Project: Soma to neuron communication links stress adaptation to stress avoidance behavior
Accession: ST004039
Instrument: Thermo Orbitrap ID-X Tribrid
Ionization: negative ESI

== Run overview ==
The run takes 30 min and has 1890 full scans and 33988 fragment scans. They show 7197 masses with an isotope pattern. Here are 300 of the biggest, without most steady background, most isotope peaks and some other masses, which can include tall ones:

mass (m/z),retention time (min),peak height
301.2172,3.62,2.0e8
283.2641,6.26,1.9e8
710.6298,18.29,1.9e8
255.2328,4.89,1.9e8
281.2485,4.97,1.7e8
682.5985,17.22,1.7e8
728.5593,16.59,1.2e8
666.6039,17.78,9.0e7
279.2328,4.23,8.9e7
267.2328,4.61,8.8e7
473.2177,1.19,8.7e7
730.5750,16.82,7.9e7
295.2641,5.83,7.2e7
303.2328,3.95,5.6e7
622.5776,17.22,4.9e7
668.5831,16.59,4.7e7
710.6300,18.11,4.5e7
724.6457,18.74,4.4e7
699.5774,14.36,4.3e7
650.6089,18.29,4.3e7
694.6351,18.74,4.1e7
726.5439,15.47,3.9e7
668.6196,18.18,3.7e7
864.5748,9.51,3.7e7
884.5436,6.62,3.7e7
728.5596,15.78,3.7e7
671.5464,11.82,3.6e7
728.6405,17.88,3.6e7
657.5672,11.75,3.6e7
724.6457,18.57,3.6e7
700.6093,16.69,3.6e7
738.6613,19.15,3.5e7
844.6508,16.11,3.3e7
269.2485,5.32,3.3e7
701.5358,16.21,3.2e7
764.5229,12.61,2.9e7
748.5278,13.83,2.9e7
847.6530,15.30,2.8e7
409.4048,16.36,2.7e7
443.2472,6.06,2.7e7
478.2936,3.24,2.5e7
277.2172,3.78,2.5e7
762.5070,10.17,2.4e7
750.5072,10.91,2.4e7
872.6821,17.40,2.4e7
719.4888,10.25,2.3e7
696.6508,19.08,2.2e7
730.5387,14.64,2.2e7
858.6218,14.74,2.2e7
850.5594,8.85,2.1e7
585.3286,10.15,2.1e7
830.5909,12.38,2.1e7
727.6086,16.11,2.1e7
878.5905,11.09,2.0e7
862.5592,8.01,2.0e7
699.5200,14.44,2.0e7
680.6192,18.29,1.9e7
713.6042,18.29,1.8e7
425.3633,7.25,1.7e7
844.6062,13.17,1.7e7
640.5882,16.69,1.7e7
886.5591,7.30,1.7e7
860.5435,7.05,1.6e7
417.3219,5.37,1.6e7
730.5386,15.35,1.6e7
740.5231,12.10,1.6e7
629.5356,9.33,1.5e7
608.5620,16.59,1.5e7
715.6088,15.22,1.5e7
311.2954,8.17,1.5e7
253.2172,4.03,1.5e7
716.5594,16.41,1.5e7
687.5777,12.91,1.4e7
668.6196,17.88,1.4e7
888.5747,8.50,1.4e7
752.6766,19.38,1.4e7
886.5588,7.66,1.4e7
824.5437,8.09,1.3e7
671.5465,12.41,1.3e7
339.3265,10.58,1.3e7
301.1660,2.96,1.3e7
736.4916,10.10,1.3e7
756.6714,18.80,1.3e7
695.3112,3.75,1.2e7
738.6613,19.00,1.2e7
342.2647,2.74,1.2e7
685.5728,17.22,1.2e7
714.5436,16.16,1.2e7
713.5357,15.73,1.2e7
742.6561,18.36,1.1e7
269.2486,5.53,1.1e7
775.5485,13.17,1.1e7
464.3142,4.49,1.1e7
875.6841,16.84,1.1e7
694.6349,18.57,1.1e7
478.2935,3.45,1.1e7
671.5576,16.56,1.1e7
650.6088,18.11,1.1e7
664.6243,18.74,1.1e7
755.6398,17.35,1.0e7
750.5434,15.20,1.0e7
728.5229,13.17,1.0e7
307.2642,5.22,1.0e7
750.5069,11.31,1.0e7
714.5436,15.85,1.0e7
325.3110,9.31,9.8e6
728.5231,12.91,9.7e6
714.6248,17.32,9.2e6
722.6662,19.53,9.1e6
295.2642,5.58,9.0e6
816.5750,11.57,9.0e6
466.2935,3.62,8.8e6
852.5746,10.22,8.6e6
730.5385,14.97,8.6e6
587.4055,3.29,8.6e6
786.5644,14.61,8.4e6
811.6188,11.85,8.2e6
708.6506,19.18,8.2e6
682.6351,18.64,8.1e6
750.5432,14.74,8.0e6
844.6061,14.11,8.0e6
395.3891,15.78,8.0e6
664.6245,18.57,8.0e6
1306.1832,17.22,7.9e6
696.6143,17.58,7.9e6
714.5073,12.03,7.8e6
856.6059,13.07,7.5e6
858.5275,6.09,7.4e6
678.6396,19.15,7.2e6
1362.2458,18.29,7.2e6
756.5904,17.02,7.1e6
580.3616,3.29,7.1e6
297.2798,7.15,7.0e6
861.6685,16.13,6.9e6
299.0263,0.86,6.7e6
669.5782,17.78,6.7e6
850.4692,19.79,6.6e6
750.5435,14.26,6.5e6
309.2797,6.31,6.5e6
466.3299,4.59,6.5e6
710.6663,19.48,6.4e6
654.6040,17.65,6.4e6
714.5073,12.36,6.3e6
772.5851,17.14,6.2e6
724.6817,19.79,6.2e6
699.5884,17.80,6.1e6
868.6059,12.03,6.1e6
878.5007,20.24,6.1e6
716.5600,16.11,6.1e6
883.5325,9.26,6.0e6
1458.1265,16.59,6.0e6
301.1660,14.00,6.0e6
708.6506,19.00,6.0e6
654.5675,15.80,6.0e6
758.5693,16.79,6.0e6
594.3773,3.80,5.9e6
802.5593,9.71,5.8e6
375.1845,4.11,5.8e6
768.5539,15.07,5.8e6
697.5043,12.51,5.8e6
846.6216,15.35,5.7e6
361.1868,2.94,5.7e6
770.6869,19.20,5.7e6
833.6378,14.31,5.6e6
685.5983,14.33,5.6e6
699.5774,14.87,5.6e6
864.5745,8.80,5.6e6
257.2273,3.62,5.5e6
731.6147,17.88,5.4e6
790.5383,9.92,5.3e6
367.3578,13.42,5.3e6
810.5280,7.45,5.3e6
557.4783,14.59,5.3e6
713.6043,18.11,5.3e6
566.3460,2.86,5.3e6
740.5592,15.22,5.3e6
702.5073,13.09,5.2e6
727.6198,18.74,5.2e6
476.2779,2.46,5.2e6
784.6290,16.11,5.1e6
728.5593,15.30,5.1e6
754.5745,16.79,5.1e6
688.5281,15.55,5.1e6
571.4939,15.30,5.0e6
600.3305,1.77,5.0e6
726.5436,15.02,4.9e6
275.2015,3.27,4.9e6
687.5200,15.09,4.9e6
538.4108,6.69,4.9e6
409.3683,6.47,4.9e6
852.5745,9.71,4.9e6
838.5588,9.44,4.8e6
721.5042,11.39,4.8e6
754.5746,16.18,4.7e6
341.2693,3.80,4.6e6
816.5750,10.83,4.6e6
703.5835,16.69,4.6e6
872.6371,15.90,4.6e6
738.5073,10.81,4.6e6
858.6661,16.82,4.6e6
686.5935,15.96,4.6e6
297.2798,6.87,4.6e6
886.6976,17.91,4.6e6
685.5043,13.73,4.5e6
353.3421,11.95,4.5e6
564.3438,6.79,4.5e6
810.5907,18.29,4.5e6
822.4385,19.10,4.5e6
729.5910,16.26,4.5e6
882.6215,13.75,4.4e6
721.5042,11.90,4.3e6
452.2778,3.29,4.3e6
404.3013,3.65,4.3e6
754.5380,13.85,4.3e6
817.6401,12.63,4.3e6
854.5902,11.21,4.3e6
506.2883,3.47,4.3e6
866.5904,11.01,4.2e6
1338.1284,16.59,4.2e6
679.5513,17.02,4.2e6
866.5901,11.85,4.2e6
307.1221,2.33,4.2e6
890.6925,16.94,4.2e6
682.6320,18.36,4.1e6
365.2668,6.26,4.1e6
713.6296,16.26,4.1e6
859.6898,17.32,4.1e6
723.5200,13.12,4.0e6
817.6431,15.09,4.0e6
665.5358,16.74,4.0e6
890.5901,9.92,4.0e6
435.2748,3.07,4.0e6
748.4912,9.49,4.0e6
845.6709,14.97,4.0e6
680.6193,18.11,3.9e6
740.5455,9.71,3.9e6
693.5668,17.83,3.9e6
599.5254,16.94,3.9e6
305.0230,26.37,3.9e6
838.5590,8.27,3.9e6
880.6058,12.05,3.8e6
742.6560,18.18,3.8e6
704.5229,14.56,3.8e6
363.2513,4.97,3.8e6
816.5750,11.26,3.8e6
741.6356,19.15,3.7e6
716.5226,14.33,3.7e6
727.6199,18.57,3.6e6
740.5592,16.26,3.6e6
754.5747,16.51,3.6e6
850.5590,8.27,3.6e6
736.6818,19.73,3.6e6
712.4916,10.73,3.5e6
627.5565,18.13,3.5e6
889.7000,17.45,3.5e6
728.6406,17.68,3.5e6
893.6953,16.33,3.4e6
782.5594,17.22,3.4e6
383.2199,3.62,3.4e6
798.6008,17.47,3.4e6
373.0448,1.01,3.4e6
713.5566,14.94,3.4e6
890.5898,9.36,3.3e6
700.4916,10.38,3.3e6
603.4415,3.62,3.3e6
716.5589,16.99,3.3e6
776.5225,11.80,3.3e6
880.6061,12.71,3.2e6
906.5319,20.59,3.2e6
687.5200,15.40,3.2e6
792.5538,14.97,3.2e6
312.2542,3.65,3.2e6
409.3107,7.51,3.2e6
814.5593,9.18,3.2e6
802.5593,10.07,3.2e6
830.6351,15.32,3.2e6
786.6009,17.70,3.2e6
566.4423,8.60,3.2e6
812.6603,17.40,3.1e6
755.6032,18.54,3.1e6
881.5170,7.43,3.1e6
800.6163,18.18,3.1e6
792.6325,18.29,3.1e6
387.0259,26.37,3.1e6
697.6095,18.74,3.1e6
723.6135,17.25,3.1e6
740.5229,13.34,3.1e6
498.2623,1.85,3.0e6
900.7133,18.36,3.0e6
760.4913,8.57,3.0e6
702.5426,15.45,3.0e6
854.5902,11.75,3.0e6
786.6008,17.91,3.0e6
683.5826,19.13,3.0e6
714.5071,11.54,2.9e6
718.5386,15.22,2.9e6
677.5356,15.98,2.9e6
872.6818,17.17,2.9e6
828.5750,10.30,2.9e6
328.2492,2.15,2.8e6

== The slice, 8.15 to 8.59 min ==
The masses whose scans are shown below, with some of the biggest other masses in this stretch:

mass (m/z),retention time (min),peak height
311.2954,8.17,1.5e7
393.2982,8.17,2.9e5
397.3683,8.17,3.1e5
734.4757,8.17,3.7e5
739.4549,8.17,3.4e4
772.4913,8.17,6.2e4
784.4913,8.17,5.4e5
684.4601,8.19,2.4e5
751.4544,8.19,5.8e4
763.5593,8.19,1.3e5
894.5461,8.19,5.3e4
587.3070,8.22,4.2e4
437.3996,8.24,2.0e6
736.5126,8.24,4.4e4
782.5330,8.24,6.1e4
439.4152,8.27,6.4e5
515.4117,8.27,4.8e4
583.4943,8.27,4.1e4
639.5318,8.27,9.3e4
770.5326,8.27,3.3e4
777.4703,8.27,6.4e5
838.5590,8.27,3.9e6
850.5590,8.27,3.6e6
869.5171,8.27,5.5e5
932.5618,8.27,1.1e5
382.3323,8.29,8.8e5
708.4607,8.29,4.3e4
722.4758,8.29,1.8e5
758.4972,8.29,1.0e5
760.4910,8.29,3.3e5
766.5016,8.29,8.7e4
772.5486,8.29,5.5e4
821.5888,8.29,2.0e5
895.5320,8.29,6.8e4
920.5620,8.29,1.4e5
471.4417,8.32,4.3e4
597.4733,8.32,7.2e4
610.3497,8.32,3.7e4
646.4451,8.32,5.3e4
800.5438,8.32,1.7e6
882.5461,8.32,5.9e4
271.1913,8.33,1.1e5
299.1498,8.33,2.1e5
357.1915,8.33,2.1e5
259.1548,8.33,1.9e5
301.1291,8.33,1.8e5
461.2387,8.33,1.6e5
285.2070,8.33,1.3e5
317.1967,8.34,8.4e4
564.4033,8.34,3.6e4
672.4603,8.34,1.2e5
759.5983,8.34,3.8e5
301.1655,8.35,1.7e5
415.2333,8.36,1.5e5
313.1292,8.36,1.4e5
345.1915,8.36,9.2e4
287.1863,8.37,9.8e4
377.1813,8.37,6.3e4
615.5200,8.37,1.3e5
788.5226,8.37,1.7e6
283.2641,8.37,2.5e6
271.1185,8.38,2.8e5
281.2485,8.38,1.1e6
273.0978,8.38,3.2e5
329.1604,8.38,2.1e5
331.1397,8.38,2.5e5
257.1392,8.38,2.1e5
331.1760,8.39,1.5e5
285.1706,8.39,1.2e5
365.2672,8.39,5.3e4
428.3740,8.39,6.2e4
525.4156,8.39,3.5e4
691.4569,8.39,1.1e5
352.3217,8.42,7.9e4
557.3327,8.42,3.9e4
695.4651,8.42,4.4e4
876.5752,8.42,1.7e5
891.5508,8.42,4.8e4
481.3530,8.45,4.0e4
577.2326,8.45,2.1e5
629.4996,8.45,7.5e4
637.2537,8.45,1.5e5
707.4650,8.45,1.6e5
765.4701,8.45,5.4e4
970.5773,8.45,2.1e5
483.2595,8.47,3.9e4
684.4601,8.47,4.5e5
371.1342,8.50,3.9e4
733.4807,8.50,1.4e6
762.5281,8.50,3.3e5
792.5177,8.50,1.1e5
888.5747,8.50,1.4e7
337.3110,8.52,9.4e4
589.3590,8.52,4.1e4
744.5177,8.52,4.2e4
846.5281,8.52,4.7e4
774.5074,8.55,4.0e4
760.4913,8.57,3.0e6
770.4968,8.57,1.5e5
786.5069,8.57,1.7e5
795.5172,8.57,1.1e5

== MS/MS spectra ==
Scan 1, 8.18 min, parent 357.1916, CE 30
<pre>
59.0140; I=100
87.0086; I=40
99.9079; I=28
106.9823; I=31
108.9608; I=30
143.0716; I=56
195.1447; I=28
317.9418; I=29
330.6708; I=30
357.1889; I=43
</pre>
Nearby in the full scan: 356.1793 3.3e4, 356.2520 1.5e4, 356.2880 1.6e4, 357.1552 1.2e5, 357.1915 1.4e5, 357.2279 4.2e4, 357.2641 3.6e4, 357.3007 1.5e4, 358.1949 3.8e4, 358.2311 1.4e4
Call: Composition C18H29O7-; not identified further. A better scan would help confirm this. The spectrum may be mixed.

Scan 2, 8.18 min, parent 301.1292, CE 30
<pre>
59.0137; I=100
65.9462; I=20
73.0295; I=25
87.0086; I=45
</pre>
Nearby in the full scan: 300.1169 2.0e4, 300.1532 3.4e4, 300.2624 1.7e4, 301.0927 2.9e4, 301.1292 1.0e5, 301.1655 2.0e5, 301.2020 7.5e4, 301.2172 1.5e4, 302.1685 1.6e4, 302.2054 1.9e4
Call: Tentative composition C14H21O7-. Confidence 0.62. The spectrum may be mixed.
Assigned peaks:
- m/z 87.0086 C3H3O3-
- m/z 73.0295 C3H5O2-
- m/z 59.0137 C2H3O2-

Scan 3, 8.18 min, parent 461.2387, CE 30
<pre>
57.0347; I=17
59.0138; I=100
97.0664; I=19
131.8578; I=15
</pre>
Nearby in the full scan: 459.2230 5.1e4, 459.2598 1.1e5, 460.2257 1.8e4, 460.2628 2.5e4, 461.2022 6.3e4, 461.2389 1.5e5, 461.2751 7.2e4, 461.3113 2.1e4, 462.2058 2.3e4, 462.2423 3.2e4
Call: Tentative composition C22H37O10-. Confidence 0.62. The spectrum may be mixed.
Assigned peaks:
- m/z 97.0664 C6H9O-
- m/z 59.0138 C2H3O2-
- m/z 57.0347 C3H5O-

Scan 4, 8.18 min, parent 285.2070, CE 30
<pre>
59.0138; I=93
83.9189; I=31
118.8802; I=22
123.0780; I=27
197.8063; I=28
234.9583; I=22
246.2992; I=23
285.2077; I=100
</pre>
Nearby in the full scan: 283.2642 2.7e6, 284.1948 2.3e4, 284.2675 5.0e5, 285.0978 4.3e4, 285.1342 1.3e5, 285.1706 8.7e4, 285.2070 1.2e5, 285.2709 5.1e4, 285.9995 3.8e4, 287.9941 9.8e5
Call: Tentative composition C16H29O4-. The spectrum may be mixed.

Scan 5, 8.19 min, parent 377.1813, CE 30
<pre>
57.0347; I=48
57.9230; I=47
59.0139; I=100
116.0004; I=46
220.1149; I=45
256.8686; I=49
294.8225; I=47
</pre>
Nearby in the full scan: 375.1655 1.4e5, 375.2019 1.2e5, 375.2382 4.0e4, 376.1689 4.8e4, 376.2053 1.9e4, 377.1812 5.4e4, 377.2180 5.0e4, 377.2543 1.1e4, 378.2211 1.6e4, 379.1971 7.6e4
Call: Tentative composition C17H29O9-. A better scan would help confirm this. The spectrum may be mixed.

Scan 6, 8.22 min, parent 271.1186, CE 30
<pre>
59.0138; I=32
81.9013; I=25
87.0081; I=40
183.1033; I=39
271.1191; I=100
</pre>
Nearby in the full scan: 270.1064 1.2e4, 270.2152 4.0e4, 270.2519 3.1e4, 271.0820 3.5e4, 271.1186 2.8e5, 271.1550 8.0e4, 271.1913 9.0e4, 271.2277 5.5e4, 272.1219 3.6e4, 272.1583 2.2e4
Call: Composition C13H19O6-; not identified further. Confidence 0.96.
Assigned peaks:
- m/z 271.1191 C13H19O6- (precursor)
- m/z 183.1033 C10H15O3- (C3H4O3 lost)
- m/z 87.0081 C3H3O3-
- m/z 59.0138 C2H3O2-

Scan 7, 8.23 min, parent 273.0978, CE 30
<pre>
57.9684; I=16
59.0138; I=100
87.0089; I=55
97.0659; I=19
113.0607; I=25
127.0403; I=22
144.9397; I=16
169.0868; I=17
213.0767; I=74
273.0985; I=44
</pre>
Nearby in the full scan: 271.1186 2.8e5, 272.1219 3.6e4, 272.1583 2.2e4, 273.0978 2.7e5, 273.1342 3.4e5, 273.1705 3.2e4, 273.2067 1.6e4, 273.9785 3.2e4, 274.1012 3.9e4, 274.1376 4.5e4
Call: Composition C12H17O7-; not identified further. Confidence 0.99.
Assigned peaks:
- m/z 273.0985 C12H17O7- (precursor)
- m/z 213.0767 C10H13O5- (C2H4O2 lost)
- m/z 169.0868 C9H13O3-
- m/z 127.0403 C6H7O3-
- m/z 113.0607 C6H9O2-
- m/z 97.0659 C6H9O-
- m/z 87.0089 C3H3O3-
- m/z 59.0138 C2H3O2-

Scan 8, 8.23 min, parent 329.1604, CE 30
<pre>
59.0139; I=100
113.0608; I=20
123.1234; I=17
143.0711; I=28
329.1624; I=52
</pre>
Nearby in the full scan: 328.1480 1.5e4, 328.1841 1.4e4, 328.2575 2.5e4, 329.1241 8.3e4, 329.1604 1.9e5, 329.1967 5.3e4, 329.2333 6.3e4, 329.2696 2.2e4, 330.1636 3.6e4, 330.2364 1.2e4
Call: Composition C16H25O7-; not identified further. Confidence 0.96.
Assigned peaks:
- m/z 329.1624 C16H25O7- (precursor)
- m/z 143.0711 C7H11O3-
- m/z 113.0608 C6H9O2-
- m/z 59.0139 C2H3O2-

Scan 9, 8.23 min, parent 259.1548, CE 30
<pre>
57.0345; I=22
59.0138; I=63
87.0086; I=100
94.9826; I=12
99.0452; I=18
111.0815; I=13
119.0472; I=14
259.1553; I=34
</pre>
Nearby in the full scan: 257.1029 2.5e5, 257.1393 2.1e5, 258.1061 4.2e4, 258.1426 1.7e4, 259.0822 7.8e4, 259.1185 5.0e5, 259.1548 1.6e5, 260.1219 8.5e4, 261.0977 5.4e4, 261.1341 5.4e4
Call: Composition C13H23O5-; not identified further. Confidence 1.00.
Assigned peaks:
- m/z 259.1553 C13H23O5- (precursor)
- m/z 111.0815 C7H11O-
- m/z 99.0452 C5H7O2-
- m/z 87.0086 C3H3O3-
- m/z 59.0138 C2H3O2-
- m/z 57.0345 C3H5O-

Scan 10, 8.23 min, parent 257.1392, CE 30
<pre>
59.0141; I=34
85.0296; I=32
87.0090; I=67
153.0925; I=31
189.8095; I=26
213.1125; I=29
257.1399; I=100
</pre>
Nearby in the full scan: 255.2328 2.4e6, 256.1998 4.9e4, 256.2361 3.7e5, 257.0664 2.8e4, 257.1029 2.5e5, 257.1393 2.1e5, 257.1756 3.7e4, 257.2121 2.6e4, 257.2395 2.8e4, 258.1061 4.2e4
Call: Composition C13H21O5-; not identified further. Confidence 0.96.
Assigned peaks:
- m/z 257.1399 C13H21O5- (precursor)
- m/z 213.1125 C11H17O4- (C2H4O lost)
- m/z 153.0925 C9H13O2-
- m/z 87.0090 C3H3O3-
- m/z 85.0296 C4H5O2-
- m/z 59.0141 C2H3O2-

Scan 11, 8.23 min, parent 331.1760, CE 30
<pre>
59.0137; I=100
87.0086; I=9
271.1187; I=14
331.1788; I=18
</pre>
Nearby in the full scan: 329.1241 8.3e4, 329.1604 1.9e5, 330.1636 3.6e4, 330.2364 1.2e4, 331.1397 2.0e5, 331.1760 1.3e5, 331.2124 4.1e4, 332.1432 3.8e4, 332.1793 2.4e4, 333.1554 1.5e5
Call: Composition C16H27O7-; not identified further. Confidence 0.98.
Assigned peaks:
- m/z 331.1788 C16H27O7- (precursor)
- m/z 271.1187 C13H19O6- (C3H8O lost)
- m/z 87.0086 C3H3O3-
- m/z 59.0137 C2H3O2-

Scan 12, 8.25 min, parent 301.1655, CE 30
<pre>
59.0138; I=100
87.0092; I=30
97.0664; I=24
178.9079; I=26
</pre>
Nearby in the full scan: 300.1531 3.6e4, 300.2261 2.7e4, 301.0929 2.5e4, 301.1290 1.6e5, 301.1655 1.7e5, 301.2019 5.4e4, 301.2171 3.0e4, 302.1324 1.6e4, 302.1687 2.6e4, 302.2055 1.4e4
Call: Composition C15H25O6-; not identified further. Confidence 0.99.
Assigned peaks:
- m/z 97.0664 C6H9O-
- m/z 87.0092 C3H3O3-
- m/z 59.0138 C2H3O2-

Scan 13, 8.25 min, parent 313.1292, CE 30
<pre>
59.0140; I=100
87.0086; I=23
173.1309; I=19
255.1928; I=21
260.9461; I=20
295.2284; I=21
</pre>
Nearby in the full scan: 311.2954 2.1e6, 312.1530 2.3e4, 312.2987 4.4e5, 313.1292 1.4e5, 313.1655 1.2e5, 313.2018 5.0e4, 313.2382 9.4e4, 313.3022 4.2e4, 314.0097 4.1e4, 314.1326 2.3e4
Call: Tentative composition C15H21O7-. A better scan would help confirm this. Confidence 0.83. The spectrum may be mixed.
Assigned peaks:
- m/z 87.0086 C3H3O3-
- m/z 59.0140 C2H3O2-

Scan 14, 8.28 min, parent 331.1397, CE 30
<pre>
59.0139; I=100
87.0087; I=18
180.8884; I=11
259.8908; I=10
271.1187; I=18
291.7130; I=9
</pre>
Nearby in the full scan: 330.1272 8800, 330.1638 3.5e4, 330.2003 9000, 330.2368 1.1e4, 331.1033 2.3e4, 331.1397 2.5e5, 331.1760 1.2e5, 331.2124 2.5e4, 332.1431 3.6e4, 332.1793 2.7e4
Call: Composition C15H23O8-; not identified further. Confidence 0.99.
Assigned peaks:
- m/z 271.1187 C13H19O6- (C2H4O2 lost)
- m/z 87.0087 C3H3O3-
- m/z 59.0139 C2H3O2-

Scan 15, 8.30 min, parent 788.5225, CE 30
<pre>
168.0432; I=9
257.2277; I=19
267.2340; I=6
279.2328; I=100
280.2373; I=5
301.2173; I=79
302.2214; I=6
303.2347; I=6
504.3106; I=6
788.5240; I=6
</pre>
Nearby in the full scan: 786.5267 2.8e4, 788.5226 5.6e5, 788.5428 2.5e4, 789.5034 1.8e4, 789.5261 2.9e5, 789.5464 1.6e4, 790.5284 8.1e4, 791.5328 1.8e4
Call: Ion C45H75NO8P-, likely [M-H]- of C45H76NO8P; structure open. Confidence 1.00. Likely class: Glycerophospholipids.
Assigned peaks:
- m/z 788.5240 C45H75NO8P- (precursor)
- m/z 504.3106 C25H47NO7P-
- m/z 301.2173 C20H29O2-
- m/z 279.2328 C18H31O2-
- m/z 257.2277 C19H29-
- m/z 168.0432 C4H11NO4P-
Structure candidates for C45H76NO8P [M-H]-, most likely first:
- 0.43 CCC=CCC=CCC=CCC=CCC=CCCCC(=O)OC(COC(=O)CCCCCCCC=CCC=CCCCCC)COP(=O)(O)OCCN(C)C
- 0.27 CCC=CCC=CCC=CCC=CCC=CCCCC(=O)OCC(COP(=O)(O)OCCN(C)C)OC(=O)CCCCCCCC=CCC=CCCCCC
- 0.30 other

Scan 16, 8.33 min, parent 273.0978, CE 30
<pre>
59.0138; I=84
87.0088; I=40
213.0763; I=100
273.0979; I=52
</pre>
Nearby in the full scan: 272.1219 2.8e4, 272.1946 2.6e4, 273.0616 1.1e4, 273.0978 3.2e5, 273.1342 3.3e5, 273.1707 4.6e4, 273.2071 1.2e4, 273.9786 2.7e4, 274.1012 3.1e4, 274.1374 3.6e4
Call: Composition C12H17O7-; not identified further. Confidence 0.99.
Assigned peaks:
- m/z 273.0979 C12H17O7- (precursor)
- m/z 213.0763 C10H13O5- (C2H4O2 lost)
- m/z 87.0088 C3H3O3-
- m/z 59.0138 C2H3O2-

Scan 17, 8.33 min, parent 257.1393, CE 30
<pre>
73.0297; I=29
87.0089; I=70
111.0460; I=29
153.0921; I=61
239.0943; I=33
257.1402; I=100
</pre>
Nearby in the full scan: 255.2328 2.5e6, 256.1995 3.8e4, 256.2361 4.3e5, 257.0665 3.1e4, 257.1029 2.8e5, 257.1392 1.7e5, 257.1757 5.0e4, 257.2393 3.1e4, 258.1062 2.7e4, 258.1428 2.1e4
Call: Composition C13H21O5-; not identified further. Confidence 0.90.
Assigned peaks:
- m/z 257.1402 C13H21O5- (precursor)
- m/z 153.0921 C9H13O2-
- m/z 111.0460 C6H7O2-
- m/z 87.0089 C3H3O3-
- m/z 73.0297 C3H5O2-

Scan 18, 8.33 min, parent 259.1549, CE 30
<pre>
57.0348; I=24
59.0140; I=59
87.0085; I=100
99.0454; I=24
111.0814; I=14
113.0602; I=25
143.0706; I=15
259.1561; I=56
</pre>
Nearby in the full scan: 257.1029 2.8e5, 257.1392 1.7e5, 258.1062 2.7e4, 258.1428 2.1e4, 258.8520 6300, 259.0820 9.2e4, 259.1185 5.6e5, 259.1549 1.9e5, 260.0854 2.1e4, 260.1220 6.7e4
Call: Composition C13H23O5-; not identified further. Confidence 1.00.
Assigned peaks:
- m/z 259.1561 C13H23O5- (precursor)
- m/z 143.0706 C7H11O3-
- m/z 113.0602 C6H9O2-
- m/z 111.0814 C7H11O-
- m/z 99.0454 C5H7O2-
- m/z 87.0085 C3H3O3-
- m/z 59.0140 C2H3O2-
- m/z 57.0348 C3H5O-

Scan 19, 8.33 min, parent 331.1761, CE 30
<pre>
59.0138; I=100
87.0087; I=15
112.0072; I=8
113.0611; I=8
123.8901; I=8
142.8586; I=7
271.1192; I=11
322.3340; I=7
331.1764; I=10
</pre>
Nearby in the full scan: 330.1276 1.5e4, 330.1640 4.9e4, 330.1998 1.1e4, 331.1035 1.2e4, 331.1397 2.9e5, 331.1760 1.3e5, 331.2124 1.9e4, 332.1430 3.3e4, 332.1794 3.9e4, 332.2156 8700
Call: Composition C16H27O7-; not identified further. Confidence 0.98.
Assigned peaks:
- m/z 331.1764 C16H27O7- (precursor)
- m/z 271.1192 C13H19O6- (C3H8O lost)
- m/z 113.0611 C6H9O2-
- m/z 87.0087 C3H3O3-
- m/z 59.0138 C2H3O2-

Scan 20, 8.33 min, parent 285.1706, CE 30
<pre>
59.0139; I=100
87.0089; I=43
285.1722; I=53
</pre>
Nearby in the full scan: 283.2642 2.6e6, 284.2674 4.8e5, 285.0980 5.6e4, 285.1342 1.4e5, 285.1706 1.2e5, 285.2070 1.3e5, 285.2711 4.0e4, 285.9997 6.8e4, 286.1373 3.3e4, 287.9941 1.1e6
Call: Composition C15H25O5-; not identified further. Confidence 0.93.
Assigned peaks:
- m/z 285.1722 C15H25O5- (precursor)
- m/z 87.0089 C3H3O3-
- m/z 59.0139 C2H3O2-

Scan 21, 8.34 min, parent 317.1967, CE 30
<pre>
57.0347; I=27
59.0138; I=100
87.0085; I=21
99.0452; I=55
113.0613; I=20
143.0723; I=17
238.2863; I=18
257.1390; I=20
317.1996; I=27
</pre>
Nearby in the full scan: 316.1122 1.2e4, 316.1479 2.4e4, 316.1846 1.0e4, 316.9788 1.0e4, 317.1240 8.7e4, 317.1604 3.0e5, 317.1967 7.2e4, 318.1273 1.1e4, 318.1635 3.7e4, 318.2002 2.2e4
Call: Composition C16H29O6-; not identified further. Confidence 0.98.
Assigned peaks:
- m/z 317.1996 C16H29O6- (precursor)
- m/z 257.1390 C13H21O5- (C3H8O lost)
- m/z 143.0723 C7H11O3-
- m/z 113.0613 C6H9O2-
- m/z 99.0452 C5H7O2-
- m/z 87.0085 C3H3O3-
- m/z 59.0138 C2H3O2-
- m/z 57.0347 C3H5O-

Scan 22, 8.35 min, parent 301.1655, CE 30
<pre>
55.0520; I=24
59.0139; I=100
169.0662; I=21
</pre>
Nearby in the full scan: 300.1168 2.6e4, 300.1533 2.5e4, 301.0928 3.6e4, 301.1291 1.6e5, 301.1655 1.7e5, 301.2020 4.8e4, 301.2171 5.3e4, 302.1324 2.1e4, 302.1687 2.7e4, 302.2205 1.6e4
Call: Tentative composition C15H25O6-. Confidence 0.87. The spectrum may be mixed.
Assigned peaks:
- m/z 169.0662 C12H9O-
- m/z 59.0139 C2H3O2-

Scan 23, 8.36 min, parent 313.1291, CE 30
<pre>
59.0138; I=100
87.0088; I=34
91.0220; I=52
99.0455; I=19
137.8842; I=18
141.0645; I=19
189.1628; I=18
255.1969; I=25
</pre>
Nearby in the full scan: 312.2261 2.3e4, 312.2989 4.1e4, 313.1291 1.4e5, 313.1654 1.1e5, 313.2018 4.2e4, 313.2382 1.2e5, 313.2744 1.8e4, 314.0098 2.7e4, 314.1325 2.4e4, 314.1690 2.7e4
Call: Tentative composition C15H21O7-. A better scan would help confirm this. Confidence 0.75. The spectrum may be mixed.
Assigned peaks:
- m/z 99.0455 C5H7O2-
- m/z 87.0088 C3H3O3-
- m/z 59.0138 C2H3O2-

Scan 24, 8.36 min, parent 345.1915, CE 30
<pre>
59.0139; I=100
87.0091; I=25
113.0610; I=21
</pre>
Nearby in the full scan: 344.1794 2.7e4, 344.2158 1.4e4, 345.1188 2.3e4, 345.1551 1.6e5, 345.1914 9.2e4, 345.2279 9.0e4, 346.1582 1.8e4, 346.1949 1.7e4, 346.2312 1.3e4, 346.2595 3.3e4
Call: Composition C17H29O7-; not identified further. Confidence 0.97.
Assigned peaks:
- m/z 113.0610 C6H9O2-
- m/z 87.0091 C3H3O3-
- m/z 59.0139 C2H3O2-

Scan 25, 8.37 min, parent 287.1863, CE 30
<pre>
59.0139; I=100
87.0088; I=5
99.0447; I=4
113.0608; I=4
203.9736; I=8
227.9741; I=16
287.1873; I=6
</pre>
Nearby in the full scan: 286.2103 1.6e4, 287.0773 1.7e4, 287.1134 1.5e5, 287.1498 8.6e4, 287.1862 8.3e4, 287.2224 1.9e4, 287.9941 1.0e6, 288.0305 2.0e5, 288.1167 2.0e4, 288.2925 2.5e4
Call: Tentative composition C15H27O5-. Another ion of the same compound would help confirm this. Confidence 0.85. The spectrum may be mixed.
Assigned peaks:
- m/z 287.1873 C15H27O5- (precursor)
- m/z 113.0608 C6H9O2-
- m/z 99.0447 C5H7O2-
- m/z 87.0088 C3H3O3-
- m/z 59.0139 C2H3O2-

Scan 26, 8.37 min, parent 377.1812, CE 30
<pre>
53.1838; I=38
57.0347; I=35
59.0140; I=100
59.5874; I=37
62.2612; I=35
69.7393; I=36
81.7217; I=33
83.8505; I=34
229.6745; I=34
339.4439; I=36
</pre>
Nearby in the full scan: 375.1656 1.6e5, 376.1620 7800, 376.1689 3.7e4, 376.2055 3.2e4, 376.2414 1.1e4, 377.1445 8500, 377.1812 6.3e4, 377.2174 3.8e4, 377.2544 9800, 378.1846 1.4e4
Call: Tentative composition C17H29O9-. Some main peaks are unassigned, so the spectrum may be mixed.

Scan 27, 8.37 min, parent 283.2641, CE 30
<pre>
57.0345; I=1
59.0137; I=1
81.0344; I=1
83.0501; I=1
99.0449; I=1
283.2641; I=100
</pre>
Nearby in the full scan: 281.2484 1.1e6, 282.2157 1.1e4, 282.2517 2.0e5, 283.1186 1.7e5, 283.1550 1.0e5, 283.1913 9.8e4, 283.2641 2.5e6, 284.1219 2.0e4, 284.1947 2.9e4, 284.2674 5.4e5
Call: Composition C18H35O2-; not identified further. Possibly formed in the source. Confidence 1.00.
Assigned peaks:
- m/z 283.2641 C18H35O2- (precursor)
- m/z 99.0449 C5H7O2-
- m/z 83.0501 C5H7O-
- m/z 81.0344 C5H5O-
- m/z 59.0137 C2H3O2-
- m/z 57.0345 C3H5O-

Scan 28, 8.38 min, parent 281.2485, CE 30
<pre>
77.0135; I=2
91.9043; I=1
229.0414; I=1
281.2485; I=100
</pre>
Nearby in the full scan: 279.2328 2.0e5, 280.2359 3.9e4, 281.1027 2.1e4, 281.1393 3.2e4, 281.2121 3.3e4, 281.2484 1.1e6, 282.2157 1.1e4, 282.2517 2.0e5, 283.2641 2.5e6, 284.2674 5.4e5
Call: Tentative composition C18H33O2-. A better scan would help confirm this.

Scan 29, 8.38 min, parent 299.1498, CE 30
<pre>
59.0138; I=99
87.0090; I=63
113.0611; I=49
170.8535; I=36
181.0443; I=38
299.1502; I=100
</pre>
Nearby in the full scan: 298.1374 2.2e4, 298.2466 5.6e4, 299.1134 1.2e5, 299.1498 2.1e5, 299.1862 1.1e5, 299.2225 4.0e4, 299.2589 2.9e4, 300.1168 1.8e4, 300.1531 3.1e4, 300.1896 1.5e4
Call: Tentative composition C15H23O6-. Confidence 0.72. The spectrum may be mixed.
Assigned peaks:
- m/z 299.1502 C15H23O6- (precursor)
- m/z 113.0611 C6H9O2-
- m/z 87.0090 C3H3O3-
- m/z 59.0138 C2H3O2-

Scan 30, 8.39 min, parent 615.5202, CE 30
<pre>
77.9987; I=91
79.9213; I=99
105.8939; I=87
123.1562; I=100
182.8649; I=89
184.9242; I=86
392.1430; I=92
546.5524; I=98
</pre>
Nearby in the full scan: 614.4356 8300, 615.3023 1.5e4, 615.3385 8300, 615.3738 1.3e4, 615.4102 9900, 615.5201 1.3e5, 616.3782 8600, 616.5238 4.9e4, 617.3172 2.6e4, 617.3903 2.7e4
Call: Likely inorganic or metal-containing ion. Confidence 0.65.

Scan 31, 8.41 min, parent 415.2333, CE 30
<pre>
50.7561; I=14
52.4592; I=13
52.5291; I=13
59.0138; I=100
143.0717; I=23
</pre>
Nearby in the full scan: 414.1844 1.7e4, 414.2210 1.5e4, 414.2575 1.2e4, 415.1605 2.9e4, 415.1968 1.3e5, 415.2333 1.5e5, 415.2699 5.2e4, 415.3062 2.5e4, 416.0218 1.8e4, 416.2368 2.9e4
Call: Tentative composition C21H35O8-. Confidence 0.62. The spectrum may be mixed.
Assigned peaks:
- m/z 143.0717 C7H11O3-
- m/z 59.0138 C2H3O2-

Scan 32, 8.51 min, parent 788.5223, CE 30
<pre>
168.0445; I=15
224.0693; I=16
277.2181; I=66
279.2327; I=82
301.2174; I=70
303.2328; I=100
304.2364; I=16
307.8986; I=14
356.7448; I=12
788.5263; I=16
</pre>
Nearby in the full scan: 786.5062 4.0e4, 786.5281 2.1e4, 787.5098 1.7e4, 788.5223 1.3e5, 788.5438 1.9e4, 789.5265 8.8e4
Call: Ion C45H75NO8P-, likely [M-H]- of C45H76NO8P; structure open. Confidence 0.98.
Assigned peaks:
- m/z 788.5263 C45H75NO8P- (precursor)
- m/z 303.2328 C20H31O2-
- m/z 301.2174 C20H29O2-
- m/z 279.2327 C18H31O2-
- m/z 277.2181 C18H29O2-
- m/z 224.0693 C7H15NO5P-
- m/z 168.0445 C11H6NO-
Structure candidates for C45H76NO8P [M-H]-, most likely first:
- 0.27 CCC=CCC=CCC=CCC=CCC=CCCCC(=O)OC(COC(=O)CCCCCCCC=CCC=CCCCCC)COP(=O)(O)OCCN(C)C
- 0.21 CCC=CCC=CCC=CCC=CCC=CCCCC(=O)OCC(COP(=O)(O)OCCN(C)C)OC(=O)CCCCCCCC=CCC=CCCCCC
- 0.52 other

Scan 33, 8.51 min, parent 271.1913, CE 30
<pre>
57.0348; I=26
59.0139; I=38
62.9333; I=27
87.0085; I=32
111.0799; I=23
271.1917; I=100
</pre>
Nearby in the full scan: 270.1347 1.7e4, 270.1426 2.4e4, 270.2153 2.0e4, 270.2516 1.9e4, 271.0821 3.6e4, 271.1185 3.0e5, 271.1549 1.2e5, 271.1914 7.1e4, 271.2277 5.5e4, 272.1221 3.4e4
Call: Composition C15H27O4-; not identified further. Confidence 0.94.
Assigned peaks:
- m/z 271.1917 C15H27O4- (precursor)
- m/z 87.0085 C3H3O3-
- m/z 59.0139 C2H3O2-
- m/z 57.0348 C3H5O-

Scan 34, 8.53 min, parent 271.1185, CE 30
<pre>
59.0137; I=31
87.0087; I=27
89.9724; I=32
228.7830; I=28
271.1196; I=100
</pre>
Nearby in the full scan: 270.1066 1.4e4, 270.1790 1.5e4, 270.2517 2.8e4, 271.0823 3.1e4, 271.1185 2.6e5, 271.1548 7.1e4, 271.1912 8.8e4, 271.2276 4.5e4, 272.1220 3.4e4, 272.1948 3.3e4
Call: Composition C13H19O6-; not identified further. A better scan would help confirm this.

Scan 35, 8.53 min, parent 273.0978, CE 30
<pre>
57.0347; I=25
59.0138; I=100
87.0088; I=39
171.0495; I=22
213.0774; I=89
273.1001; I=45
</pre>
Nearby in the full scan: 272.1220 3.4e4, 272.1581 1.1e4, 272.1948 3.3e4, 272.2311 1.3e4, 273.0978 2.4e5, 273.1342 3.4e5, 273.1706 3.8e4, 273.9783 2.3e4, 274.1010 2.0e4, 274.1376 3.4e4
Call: Composition C12H17O7-; not identified further. Confidence 0.99.
Assigned peaks:
- m/z 273.1001 C12H17O7- (precursor)
- m/z 213.0774 C10H13O5- (C2H4O2 lost)
- m/z 87.0088 C3H3O3-
- m/z 59.0138 C2H3O2-
- m/z 57.0347 C3H5O-

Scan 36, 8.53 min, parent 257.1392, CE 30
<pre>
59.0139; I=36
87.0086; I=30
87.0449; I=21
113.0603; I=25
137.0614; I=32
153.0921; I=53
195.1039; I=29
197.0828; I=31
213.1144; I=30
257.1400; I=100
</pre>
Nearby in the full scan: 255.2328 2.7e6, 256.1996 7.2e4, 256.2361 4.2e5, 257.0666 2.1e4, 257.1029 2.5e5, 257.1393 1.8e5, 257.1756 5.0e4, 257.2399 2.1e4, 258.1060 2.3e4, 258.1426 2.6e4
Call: Composition C13H21O5-; not identified further. Confidence 0.95.
Assigned peaks:
- m/z 257.1400 C13H21O5- (precursor)
- m/z 197.0828 C10H13O4- (C3H8O lost)
- m/z 153.0921 C9H13O2-
- m/z 137.0614 C8H9O2-
- m/z 113.0603 C6H9O2-
- m/z 87.0449 C4H7O2-
- m/z 87.0086 C3H3O3-
- m/z 59.0139 C2H3O2-

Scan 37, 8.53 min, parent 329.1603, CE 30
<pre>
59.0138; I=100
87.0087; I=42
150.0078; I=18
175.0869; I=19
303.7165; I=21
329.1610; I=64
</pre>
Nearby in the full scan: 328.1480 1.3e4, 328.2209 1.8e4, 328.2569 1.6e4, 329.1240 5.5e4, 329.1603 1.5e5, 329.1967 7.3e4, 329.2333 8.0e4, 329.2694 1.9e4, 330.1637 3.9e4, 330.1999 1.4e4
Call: Tentative composition C16H25O7-. Confidence 0.69. The spectrum may be mixed.
Assigned peaks:
- m/z 329.1610 C16H25O7- (precursor)
- m/z 87.0087 C3H3O3-
- m/z 59.0138 C2H3O2-

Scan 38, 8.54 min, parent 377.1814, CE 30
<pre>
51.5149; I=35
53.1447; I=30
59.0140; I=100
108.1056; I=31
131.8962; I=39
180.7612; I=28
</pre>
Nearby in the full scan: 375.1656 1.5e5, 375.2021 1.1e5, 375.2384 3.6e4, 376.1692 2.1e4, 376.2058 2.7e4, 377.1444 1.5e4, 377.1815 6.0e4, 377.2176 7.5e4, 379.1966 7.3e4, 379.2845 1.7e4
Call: Tentative composition C17H29O9-. Some main peaks are unassigned, so the spectrum may be mixed. The spectrum may be mixed.

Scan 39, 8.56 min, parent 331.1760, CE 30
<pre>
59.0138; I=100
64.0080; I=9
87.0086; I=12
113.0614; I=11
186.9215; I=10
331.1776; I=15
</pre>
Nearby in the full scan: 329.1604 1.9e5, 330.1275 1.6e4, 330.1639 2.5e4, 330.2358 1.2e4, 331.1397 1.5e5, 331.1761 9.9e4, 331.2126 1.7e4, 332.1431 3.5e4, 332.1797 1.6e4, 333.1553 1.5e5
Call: Composition C16H27O7-; not identified further. Confidence 0.96.
Assigned peaks:
- m/z 331.1776 C16H27O7- (precursor)
- m/z 113.0614 C6H9O2-
- m/z 87.0086 C3H3O3-
- m/z 59.0138 C2H3O2-

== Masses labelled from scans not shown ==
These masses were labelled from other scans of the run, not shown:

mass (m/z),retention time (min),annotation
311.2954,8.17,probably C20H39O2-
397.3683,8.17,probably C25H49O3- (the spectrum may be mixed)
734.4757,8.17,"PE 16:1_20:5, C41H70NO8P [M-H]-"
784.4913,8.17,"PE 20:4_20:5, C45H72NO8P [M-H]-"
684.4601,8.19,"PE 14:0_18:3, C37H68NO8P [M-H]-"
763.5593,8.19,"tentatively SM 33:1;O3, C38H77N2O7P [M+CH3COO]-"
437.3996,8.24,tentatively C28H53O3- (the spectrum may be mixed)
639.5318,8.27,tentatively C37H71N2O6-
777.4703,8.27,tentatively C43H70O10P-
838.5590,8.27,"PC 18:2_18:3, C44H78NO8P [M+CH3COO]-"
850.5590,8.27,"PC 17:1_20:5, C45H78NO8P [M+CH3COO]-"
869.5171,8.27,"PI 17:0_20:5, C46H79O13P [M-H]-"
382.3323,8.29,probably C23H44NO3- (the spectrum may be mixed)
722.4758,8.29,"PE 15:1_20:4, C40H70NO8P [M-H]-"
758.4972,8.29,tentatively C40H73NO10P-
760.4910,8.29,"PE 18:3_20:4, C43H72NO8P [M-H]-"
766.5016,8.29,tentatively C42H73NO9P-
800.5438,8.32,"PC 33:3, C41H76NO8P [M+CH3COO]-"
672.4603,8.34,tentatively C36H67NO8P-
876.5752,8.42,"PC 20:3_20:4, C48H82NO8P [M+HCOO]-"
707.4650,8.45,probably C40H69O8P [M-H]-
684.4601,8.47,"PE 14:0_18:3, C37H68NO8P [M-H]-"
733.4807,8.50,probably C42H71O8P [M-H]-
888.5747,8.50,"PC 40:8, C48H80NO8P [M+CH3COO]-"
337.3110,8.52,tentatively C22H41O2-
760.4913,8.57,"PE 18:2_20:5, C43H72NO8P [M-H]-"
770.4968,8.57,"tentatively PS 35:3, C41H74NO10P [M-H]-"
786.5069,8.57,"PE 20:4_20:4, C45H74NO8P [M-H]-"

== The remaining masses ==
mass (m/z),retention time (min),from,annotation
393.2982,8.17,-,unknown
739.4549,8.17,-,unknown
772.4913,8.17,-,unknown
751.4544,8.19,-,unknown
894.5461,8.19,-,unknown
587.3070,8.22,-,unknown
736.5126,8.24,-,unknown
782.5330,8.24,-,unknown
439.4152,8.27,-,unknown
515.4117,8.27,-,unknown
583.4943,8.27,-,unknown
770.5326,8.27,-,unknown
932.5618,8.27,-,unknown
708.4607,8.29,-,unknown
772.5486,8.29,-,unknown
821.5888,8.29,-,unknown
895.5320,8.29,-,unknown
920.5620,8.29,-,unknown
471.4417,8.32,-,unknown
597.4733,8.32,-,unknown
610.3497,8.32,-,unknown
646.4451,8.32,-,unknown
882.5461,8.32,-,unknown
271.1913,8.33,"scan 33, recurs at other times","C15H27O4- (perhaps background, or a peak's tail)"
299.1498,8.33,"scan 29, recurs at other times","tentatively C15H23O6- (the spectrum may be mixed) (perhaps background, or a peak's tail)"
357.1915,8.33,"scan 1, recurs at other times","probably C18H29O7- (the spectrum may be mixed) (perhaps background, or a peak's tail)"
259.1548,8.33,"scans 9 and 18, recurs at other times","C13H23O5- (perhaps background, or a peak's tail)"
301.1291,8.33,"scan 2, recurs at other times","tentatively C14H21O7- (the spectrum may be mixed) (perhaps background, or a peak's tail)"
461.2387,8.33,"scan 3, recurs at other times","tentatively C22H37O10- (the spectrum may be mixed) (perhaps background, or a peak's tail)"
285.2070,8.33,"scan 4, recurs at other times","tentatively C16H29O4- (the spectrum may be mixed) (perhaps background, or a peak's tail)"
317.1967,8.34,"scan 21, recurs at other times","C16H29O6- (perhaps background, or a peak's tail)"
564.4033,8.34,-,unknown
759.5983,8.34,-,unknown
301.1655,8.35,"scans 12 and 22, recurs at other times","C15H25O6- (perhaps background, or a peak's tail)"
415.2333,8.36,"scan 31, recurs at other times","tentatively C21H35O8- (the spectrum may be mixed) (perhaps background, or a peak's tail)"
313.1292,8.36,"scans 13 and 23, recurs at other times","tentatively C15H21O7- (the spectrum may be mixed) (perhaps background, or a peak's tail)"
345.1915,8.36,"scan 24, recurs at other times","C17H29O7- (perhaps background, or a peak's tail)"
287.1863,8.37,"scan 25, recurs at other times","tentatively C15H27O5- (the spectrum may be mixed) (perhaps background, or a peak's tail)"
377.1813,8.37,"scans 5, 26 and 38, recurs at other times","tentatively C17H29O9- (the spectrum may be mixed) (perhaps background, or a peak's tail)"
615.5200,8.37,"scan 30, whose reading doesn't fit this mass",unknown
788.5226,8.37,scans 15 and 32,probably C45H76NO8P [M-H]-
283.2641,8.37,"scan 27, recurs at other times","C18H35O2- (perhaps background, or a peak's tail)"
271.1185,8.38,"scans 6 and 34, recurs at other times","C13H19O6- (perhaps background, or a peak's tail)"
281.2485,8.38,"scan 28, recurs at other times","tentatively C18H33O2- (perhaps background, or a peak's tail)"
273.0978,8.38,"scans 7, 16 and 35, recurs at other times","C12H17O7- (perhaps background, or a peak's tail)"
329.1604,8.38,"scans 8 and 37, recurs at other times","C16H25O7- (perhaps background, or a peak's tail)"
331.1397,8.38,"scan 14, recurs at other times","C15H23O8- (perhaps background, or a peak's tail)"
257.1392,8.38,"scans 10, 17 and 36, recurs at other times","C13H21O5- (perhaps background, or a peak's tail)"
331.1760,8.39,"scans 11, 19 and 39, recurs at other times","C16H27O7- (perhaps background, or a peak's tail)"
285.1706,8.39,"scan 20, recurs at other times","C15H25O5- (perhaps background, or a peak's tail)"
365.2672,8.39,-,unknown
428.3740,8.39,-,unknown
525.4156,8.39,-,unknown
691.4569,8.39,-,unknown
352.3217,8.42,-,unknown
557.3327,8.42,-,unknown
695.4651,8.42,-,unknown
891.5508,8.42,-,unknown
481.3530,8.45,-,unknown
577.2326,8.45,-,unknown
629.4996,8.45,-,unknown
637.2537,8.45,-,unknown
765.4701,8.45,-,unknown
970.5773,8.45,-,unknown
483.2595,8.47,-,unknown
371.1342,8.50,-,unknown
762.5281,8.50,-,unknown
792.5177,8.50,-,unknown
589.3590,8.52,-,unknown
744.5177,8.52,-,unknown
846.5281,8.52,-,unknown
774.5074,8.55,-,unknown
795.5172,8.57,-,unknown